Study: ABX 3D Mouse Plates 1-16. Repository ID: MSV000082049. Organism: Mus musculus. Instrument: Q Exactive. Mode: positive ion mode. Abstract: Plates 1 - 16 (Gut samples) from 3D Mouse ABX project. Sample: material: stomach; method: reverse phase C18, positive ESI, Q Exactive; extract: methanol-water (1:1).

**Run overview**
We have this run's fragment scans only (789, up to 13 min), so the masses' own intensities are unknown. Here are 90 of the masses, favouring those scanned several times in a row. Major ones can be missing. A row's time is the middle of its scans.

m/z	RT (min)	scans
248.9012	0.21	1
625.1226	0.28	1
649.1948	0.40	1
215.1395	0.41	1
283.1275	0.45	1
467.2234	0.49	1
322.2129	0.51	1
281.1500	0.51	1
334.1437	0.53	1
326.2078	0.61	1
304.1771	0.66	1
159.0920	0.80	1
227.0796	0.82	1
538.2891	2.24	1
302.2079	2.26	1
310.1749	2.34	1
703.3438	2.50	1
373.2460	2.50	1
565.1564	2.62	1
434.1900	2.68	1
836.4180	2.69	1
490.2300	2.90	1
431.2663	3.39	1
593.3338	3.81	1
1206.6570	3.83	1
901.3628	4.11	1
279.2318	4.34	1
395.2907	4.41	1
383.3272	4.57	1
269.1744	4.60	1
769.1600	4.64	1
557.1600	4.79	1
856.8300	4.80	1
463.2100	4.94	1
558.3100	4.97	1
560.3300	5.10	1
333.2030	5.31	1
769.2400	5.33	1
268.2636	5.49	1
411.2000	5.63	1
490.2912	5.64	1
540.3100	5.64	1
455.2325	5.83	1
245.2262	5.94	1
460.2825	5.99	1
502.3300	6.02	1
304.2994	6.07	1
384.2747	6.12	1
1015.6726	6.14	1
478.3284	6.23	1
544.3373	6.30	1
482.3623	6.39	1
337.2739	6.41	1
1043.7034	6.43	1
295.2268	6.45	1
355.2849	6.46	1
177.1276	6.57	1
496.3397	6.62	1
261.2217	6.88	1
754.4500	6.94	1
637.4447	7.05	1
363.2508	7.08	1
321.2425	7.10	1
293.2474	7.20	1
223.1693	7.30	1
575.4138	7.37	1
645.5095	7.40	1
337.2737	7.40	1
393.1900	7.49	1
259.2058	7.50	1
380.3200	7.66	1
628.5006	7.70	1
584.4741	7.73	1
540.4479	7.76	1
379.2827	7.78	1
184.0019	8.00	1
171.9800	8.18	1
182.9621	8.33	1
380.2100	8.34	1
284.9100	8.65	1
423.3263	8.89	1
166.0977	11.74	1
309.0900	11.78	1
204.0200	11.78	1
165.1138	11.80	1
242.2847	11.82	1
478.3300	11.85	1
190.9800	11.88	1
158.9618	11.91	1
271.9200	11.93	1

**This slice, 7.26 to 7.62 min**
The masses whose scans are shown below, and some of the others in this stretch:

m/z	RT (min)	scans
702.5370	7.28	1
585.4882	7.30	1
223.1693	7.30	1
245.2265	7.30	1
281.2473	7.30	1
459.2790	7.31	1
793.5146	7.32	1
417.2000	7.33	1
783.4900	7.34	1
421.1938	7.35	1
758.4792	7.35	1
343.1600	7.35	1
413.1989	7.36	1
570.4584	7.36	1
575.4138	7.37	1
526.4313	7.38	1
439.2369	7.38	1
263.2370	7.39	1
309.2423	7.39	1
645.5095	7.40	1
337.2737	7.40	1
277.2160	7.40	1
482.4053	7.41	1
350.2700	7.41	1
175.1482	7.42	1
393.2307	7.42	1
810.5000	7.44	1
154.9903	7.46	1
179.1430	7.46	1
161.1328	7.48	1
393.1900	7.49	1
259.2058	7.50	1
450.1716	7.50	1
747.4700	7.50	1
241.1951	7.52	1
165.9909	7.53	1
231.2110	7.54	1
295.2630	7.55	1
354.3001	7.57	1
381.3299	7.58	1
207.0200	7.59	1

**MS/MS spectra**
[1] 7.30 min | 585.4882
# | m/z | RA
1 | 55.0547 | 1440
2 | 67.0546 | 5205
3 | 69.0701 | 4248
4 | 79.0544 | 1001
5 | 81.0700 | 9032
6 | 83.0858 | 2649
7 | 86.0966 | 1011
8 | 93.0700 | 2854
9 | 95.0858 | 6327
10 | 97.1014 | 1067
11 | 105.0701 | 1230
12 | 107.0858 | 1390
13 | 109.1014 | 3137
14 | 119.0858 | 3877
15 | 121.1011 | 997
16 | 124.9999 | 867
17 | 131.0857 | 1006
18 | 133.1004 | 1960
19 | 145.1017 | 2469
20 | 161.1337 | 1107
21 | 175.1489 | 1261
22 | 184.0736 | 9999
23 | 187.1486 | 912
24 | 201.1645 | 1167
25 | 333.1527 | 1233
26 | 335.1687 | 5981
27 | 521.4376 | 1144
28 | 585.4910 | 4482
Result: Small ions: 145.1017 C11H13+, 131.0857 C10H11+, 121.1011 C9H13+, 119.0858 C9H11+, 109.1014 C8H13+, 107.0858 C8H11+, 105.0701 C8H9+, 97.1014 C7H13+, 95.0858 C7H11+, 93.0700 C7H9+, 86.0966 C5H12N+, 83.0858 C6H11+, 81.0700 C6H9+, 79.0544 C6H7+, 69.0701 C5H9+, 67.0546 C5H7+, 55.0547 C4H7+.

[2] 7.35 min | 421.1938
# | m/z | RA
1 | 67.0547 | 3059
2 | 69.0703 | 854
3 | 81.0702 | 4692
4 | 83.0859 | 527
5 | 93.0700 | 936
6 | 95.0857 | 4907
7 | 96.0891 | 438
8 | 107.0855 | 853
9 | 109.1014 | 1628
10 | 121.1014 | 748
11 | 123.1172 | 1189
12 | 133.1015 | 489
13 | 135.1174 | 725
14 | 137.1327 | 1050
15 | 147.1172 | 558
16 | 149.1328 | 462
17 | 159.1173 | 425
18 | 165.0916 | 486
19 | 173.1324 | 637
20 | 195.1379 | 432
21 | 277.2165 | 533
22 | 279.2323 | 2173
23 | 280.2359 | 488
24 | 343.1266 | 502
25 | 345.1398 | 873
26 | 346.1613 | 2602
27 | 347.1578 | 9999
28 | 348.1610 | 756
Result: Losses from the precursor: C2H5NO2 to 346.1613. Small ions: 173.1324 C13H17+, 147.1172 C11H15+, 137.1327 C10H17+, 135.1174 C10H15+, 123.1172 C9H15+, 121.1014 C9H13+, 109.1014 C8H13+, 107.0855 C8H11+, 95.0857 C7H11+, 93.0700 C7H9+, 83.0859 C6H11+, 81.0702 C6H9+, 69.0703 C5H9+, 67.0547 C5H7+. Candidate ion formulas, none certain: C16H29N4O9+, score 0.35.

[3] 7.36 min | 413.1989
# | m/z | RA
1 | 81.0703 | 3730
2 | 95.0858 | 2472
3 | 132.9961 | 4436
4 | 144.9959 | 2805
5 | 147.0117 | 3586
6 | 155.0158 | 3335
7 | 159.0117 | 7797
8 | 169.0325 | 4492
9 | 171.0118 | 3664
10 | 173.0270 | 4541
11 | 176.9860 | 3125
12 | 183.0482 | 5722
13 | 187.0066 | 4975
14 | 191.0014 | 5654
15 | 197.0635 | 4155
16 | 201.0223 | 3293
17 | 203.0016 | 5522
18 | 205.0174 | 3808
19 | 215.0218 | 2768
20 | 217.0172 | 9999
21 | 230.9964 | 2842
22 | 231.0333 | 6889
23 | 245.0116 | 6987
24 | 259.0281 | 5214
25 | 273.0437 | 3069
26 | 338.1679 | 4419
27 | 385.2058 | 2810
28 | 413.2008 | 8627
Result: Losses from the precursor: CO to 385.2058. Candidate ion formulas, none certain: C21H33O6S+, score 0.69. The first would be C21H32O6S as [M+H]+. Under C21H33O6S+: assigned ions: 385.2058 C20H33O5S+, 273.0437 C11H13O6S+, 259.0281 C10H11O6S+, 245.0116 C9H9O6S+, 231.0333 C9H11O5S+, 230.9964 C8H7O6S+, 217.0172 C8H9O5S+, 205.0174 C7H9O5S+, 203.0016 C7H7O5S+, 201.0223 C8H9O4S+, 197.0635 C10H13O2S+, 191.0014 C6H7O5S+, 187.0066 C7H7O4S+, 183.0482 C9H11O2S+, 176.9860 C5H5O5S+, 173.0270 C7H9O3S+, 171.0118 C7H7O3S+, 169.0325 C8H9O2S+, 159.0117 C6H7O3S+, 155.0158 C7H7O2S+, 147.0117 C5H7O3S+, 144.9959 C5H5O3S+, 132.9961 C4H5O3S+, 95.0858 C7H11+, 81.0703 C6H9+.

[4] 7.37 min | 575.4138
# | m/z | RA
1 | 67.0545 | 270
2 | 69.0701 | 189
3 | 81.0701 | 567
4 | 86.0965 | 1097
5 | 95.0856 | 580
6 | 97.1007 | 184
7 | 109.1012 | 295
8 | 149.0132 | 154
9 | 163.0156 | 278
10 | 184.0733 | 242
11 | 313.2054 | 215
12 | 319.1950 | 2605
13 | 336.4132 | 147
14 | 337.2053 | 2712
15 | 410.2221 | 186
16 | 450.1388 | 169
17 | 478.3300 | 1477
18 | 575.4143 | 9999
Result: Small ions: 109.1012 C8H13+, 97.1007 C7H13+, 95.0856 C7H11+, 86.0965 C5H12N+, 81.0701 C6H9+, 69.0701 C5H9+, 67.0545 C5H7+.

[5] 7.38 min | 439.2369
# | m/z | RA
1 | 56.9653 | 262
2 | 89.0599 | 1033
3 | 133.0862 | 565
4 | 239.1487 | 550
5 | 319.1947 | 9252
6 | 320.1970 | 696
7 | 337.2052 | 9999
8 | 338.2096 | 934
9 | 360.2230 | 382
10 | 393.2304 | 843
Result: Small ions: 133.0862 C6H13O3+, 89.0599 C4H9O2+.

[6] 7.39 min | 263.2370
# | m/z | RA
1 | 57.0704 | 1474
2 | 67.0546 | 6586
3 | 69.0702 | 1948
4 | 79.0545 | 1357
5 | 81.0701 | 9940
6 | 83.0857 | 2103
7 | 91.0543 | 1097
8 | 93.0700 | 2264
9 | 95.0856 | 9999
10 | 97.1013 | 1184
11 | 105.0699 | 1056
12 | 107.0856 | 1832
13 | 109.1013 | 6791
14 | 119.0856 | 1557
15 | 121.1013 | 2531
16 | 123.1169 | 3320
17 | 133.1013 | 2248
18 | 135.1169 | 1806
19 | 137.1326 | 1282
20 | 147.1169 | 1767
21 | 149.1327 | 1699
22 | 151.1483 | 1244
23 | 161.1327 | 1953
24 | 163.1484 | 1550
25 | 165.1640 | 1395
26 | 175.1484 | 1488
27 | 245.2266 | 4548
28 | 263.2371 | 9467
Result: Composition C18H31O+; not identified further. (p = 1.00).
Peaks: 263.2371 precursor; 245.2266 C18H29+ loss of H2O; 175.1484 C13H19+ loss of C5H12O; 165.1640 C12H21+ loss of C6H10O; 163.1484 C12H19+ loss of C6H12O; 161.1327 C12H17+ loss of C6H14O; 151.1483 C11H19+ loss of C7H12O; 149.1327 C11H17+ loss of C7H14O; 147.1169 C11H15+ loss of C7H16O; 137.1326 C10H17+ loss of C8H14O; 135.1169 C10H15+ loss of C8H16O; 133.1013 C10H13+ loss of C8H18O; 123.1169 C9H15+ loss of C9H16O; 121.1013 C9H13+ loss of C9H18O; 119.0856 C9H11+ loss of C9H20O; 109.1013 C8H13+ loss of C10H18O; 107.0856 C8H11+ loss of C10H20O; 105.0699 C8H9+ loss of C10H22O; 97.1013 C7H13+ loss of C11H18O; 95.0856 C7H11+ loss of C11H20O; 93.0700 C7H9+ loss of C11H22O; 91.0543 C7H7+ loss of C11H24O; 83.0857 C6H11+ loss of C12H20O; 81.0701 C6H9+ loss of C12H22O; 79.0545 C6H7+ loss of C12H24O; 69.0702 C5H9+ loss of C13H22O; 67.0546 C5H7+ loss of C13H24O; 57.0704 C4H9+

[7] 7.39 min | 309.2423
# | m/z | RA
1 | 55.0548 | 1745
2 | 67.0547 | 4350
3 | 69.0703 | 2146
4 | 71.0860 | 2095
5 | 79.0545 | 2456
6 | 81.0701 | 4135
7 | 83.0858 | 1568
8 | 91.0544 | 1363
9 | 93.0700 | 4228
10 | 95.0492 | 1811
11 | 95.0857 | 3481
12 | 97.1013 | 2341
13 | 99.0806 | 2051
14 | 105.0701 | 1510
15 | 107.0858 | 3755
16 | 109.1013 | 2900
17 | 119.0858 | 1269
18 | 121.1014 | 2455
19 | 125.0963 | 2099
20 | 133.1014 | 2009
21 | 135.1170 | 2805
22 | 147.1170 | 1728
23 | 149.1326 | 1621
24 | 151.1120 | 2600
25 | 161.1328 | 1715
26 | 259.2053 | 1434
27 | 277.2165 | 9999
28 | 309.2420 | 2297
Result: A weak lead: FA 18:3;O methyl ester, C19H32O3, [M+H]+. (p = 0.64).
Peaks: 309.2420 precursor; 277.2165 C18H29O2+ loss of CH4O; 259.2053 C18H27O+; 161.1328 C12H17+ loss of C7H16O3; 151.1120 C10H15O+ loss of C9H18O2; 149.1326 C11H17+ loss of C8H16O3; 147.1170 C11H15+ loss of C8H18O3; 135.1170 C10H15+ loss of C9H18O3; 133.1014 C10H13+ loss of C9H20O3; 125.0963 C8H13O+ loss of C11H20O2; 121.1014 C9H13+ loss of C10H20O3; 119.0858 C9H11+ loss of C10H22O3; 109.1013 C8H13+; 107.0858 C8H11+; 105.0701 C8H9+; 99.0806 C6H11O+; 97.1013 C7H13+; 95.0857 C7H11+; 95.0492 C6H7O+; 93.0700 C7H9+; 91.0544 C7H7+; 83.0858 C6H11+; 81.0701 C6H9+; 79.0545 C6H7+; 71.0860 C5H11+; 69.0703 C5H9+; 67.0547 C5H7+; 55.0548 C4H7+

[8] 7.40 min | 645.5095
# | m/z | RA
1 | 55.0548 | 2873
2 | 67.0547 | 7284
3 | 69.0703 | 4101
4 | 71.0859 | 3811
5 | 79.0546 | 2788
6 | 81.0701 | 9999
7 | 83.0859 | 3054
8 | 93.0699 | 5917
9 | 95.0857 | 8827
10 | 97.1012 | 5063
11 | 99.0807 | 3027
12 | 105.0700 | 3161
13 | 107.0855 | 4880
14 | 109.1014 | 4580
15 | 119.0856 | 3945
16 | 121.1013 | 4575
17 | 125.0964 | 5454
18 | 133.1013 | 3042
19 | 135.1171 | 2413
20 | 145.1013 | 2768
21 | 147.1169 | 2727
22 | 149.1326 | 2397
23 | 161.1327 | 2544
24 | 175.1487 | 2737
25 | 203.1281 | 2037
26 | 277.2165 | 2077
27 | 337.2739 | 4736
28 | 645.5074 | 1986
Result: Tentative composition C40H69O6+. (p = 0.69).
Peaks: 645.5074 precursor; 337.2739 C21H37O3+; 277.2165 C18H29O2+; 203.1281 C10H19O4+; 175.1487 C13H19+; 161.1327 C12H17+; 149.1326 C11H17+; 147.1169 C11H15+; 145.1013 C11H13+; 135.1171 C10H15+; 133.1013 C10H13+; 125.0964 C8H13O+; 121.1013 C9H13+; 119.0856 C9H11+; 109.1014 C8H13+; 107.0855 C8H11+; 105.0700 C8H9+; 99.0807 C6H11O+; 97.1012 C7H13+; 95.0857 C7H11+; 93.0699 C7H9+; 83.0859 C6H11+; 81.0701 C6H9+; 79.0546 C6H7+; 71.0859 C5H11+; 69.0703 C5H9+; 67.0547 C5H7+; 55.0548 C4H7+

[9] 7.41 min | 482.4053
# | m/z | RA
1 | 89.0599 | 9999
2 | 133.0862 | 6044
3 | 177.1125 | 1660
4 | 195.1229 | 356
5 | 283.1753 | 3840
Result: Ion C25H56NO7+, likely [M+NH4]+ of C25H52O7; structure open. (p = 0.89).
Ranked candidates for C25H52O7 [M+NH4]+: CCCCCCCCCCCCCOCCOCCOCCOCCOCCOCCO, p=0.27; CCCCCCCCCCCC(C)OCCOCCOCCOCCOCCOCCO (in silico), p=0.08; not listed, p=0.65
Peaks: 283.1753 C12H27O7+ loss of C13H29N

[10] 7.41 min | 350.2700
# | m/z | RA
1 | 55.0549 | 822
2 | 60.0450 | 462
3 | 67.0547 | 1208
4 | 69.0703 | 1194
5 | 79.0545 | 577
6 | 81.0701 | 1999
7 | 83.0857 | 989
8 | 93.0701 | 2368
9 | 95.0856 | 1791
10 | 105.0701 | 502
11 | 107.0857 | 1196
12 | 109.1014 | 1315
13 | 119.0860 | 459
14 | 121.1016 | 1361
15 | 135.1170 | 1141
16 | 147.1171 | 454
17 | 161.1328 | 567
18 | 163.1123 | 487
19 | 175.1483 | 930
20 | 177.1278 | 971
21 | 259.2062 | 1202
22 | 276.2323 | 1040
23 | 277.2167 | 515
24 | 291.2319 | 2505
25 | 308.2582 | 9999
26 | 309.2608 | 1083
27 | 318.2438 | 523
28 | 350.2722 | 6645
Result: Losses from the precursor: C3H9NO2 to 259.2062. Candidate ion formulas, none certain: C21H36NO3+, score 0.86. The first would be C21H35NO3 as [M+H]+. Under C21H36NO3+: fragment formulas: 318.2438 C20H32NO2+, 308.2582 C19H34NO2+, 291.2319 C19H31O2+, 277.2167 C18H29O2+, 276.2323 C18H30NO+, 259.2062 C18H27O+, 177.1278 C12H17O+, 175.1483 C13H19+, 163.1123 C11H15O+, 161.1328 C12H17+, 147.1171 C11H15+, 135.1170 C10H15+, 121.1016 C9H13+, 119.0860 C9H11+, 109.1014 C8H13+, 107.0857 C8H11+, 105.0701 C8H9+, 95.0856 C7H11+, 93.0701 C7H9+, 83.0857 C6H11+, 81.0701 C6H9+, 79.0545 C6H7+, 69.0703 C5H9+, 67.0547 C5H7+, 60.0450 C2H6NO+, 55.0549 C4H7+.

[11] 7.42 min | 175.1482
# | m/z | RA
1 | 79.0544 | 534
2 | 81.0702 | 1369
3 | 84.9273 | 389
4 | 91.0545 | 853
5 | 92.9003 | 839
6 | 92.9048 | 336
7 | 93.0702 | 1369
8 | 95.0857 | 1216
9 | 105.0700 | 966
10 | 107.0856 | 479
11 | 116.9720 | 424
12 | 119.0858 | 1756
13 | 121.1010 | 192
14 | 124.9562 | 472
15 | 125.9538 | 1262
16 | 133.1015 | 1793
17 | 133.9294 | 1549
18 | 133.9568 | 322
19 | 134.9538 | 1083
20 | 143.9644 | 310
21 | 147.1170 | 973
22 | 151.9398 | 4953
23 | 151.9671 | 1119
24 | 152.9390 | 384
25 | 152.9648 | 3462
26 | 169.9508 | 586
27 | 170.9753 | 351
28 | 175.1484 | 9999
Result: Tentative composition C13H19+.

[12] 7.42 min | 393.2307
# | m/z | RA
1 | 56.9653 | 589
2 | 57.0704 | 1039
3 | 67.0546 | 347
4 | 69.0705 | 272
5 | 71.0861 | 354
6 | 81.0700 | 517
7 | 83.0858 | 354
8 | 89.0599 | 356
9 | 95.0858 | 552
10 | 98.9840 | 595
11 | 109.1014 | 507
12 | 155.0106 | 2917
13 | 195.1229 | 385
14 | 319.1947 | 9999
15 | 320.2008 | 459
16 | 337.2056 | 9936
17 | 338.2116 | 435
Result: Small ions: 109.1014 C8H13+, 95.0858 C7H11+, 81.0700 C6H9+, 57.0704 C4H9+. Candidate ion formulas, none certain: C19H37O6S+, score 0.10.

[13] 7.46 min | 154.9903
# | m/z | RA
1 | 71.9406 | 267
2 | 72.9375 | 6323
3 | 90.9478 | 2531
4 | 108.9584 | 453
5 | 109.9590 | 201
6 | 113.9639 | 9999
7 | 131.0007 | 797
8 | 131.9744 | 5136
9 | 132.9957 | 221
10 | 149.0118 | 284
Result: Likely inorganic or metal-containing ion. (p = 0.80)

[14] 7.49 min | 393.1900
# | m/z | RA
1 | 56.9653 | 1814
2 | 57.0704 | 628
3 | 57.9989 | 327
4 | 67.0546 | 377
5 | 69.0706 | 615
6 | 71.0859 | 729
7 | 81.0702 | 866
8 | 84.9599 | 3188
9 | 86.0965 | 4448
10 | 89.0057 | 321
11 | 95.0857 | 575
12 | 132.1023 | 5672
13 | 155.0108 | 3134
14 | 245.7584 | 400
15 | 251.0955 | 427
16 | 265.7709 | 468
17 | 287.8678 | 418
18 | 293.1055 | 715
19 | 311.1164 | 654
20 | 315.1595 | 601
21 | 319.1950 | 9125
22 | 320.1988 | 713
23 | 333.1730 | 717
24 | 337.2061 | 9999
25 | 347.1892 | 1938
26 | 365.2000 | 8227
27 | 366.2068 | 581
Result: Small ions: 132.1023 C6H14NO2+, 95.0857 C7H11+, 86.0965 C5H12N+, 81.0702 C6H9+, 71.0859 C5H11+, 69.0706 C5H9+, 57.0704 C4H9+. Commonly read as 86.0965 (leucine or isoleucine immonium), though other structures fit.

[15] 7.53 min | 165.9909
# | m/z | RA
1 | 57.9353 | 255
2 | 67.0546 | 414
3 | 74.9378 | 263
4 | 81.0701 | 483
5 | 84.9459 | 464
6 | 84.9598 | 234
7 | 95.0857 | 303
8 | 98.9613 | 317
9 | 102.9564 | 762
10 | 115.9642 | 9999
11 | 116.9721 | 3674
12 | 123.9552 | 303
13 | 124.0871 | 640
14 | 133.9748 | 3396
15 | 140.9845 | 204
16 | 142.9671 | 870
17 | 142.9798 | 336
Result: Likely inorganic or metal-containing ion. (p = 0.80)

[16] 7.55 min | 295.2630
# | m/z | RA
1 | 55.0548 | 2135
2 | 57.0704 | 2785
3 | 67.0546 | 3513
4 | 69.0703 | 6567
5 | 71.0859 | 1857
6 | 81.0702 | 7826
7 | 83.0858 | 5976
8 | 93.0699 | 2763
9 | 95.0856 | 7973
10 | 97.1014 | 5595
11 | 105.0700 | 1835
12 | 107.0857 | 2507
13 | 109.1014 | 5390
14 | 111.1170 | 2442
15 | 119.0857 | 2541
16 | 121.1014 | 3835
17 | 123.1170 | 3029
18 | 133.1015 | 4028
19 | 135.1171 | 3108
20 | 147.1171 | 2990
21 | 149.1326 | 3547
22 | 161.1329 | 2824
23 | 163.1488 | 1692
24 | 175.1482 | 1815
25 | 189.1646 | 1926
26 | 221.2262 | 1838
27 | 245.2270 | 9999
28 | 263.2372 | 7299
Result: A weak lead: FA 18:1;O methyl ester, C19H36O3, [M+H-H2O]+. (p = 0.66).
Peaks: 263.2372 C18H31O+ loss of CH4O; 245.2270 C18H29+; 221.2262 C16H29+ loss of C3H6O2; 163.1488 C12H19+ loss of C7H16O2; 161.1329 C12H17+; 149.1326 C11H17+ loss of C8H18O2; 147.1171 C11H15+; 135.1171 C10H15+ loss of C9H20O2; 133.1015 C10H13+; 123.1170 C9H15+ loss of C10H20O2; 121.1014 C9H13+ loss of C10H22O2; 119.0857 C9H11+; 111.1170 C8H15+ loss of C11H20O2; 109.1014 C8H13+ loss of C11H22O2; 107.0857 C8H11+ loss of C11H24O2; 105.0700 C8H9+; 97.1014 C7H13+ loss of C12H22O2; 95.0856 C7H11+; 93.0699 C7H9+; 83.0858 C6H11+; 81.0702 C6H9+; 71.0859 C5H11+; 69.0703 C5H9+; 67.0546 C5H7+; 57.0704 C4H9+; 55.0548 C4H7+

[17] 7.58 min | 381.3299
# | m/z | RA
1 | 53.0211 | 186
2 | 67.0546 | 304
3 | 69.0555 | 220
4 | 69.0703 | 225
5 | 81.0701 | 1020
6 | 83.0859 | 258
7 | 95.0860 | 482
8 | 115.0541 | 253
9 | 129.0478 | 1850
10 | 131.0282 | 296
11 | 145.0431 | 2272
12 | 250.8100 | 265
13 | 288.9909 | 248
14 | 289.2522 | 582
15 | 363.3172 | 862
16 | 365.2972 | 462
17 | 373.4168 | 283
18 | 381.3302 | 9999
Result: Small ions: 115.0541 C9H7+, 95.0860 C7H11+, 83.0859 C6H11+, 81.0701 C6H9+, 69.0703 C5H9+, 67.0546 C5H7+.

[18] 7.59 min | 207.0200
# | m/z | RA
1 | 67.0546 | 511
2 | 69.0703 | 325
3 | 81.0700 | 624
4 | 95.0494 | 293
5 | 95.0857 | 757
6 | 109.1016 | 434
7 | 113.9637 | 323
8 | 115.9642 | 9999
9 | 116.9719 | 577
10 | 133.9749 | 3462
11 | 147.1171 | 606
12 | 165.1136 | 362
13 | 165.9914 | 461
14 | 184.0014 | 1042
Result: Not annotated.

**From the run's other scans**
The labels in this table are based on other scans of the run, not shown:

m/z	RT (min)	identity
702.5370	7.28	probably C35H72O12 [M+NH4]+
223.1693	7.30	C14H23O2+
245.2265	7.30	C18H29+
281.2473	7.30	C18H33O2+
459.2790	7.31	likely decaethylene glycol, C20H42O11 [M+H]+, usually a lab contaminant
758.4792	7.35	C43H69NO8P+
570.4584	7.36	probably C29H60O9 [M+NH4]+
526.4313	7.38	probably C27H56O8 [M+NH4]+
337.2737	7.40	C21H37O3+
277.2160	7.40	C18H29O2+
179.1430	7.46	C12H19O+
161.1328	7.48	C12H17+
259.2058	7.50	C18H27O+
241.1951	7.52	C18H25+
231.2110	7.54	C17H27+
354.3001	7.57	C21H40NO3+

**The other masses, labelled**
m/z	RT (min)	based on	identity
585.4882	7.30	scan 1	unlabelled
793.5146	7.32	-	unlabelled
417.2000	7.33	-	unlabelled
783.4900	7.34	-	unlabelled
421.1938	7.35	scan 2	unlabelled
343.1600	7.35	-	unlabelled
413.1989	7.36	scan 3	unlabelled
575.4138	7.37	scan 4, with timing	probably [M+Na]+ of the molecule that gives 570.4584 (C29H60O9)
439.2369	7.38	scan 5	unlabelled
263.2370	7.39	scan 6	C18H31O+
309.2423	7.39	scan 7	tentatively FA 18:3;O methyl ester, C19H32O3 [M+H]+
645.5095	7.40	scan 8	tentatively C40H69O6+
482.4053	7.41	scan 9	probably C25H52O7 [M+NH4]+
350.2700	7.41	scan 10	unlabelled
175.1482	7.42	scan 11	tentatively C13H19+
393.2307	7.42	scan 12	unlabelled
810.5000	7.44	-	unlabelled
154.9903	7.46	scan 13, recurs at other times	probably an inorganic or metal-containing ion (perhaps background, or a peak's tail)
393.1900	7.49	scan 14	unlabelled
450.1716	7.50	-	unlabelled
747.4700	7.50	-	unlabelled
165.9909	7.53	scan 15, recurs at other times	probably an inorganic or metal-containing ion (perhaps background, or a peak's tail)
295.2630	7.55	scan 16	tentatively FA 18:1;O methyl ester, C19H36O3 [M+H-H2O]+
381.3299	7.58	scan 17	unlabelled
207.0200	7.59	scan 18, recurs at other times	unlabelled (perhaps background, or a peak's tail)

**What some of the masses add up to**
- At 7.36 min, 2 masses probably come from one molecule, C29H60O9: 570.4584 [M+NH4]+ and 575.4138 [M+Na]+.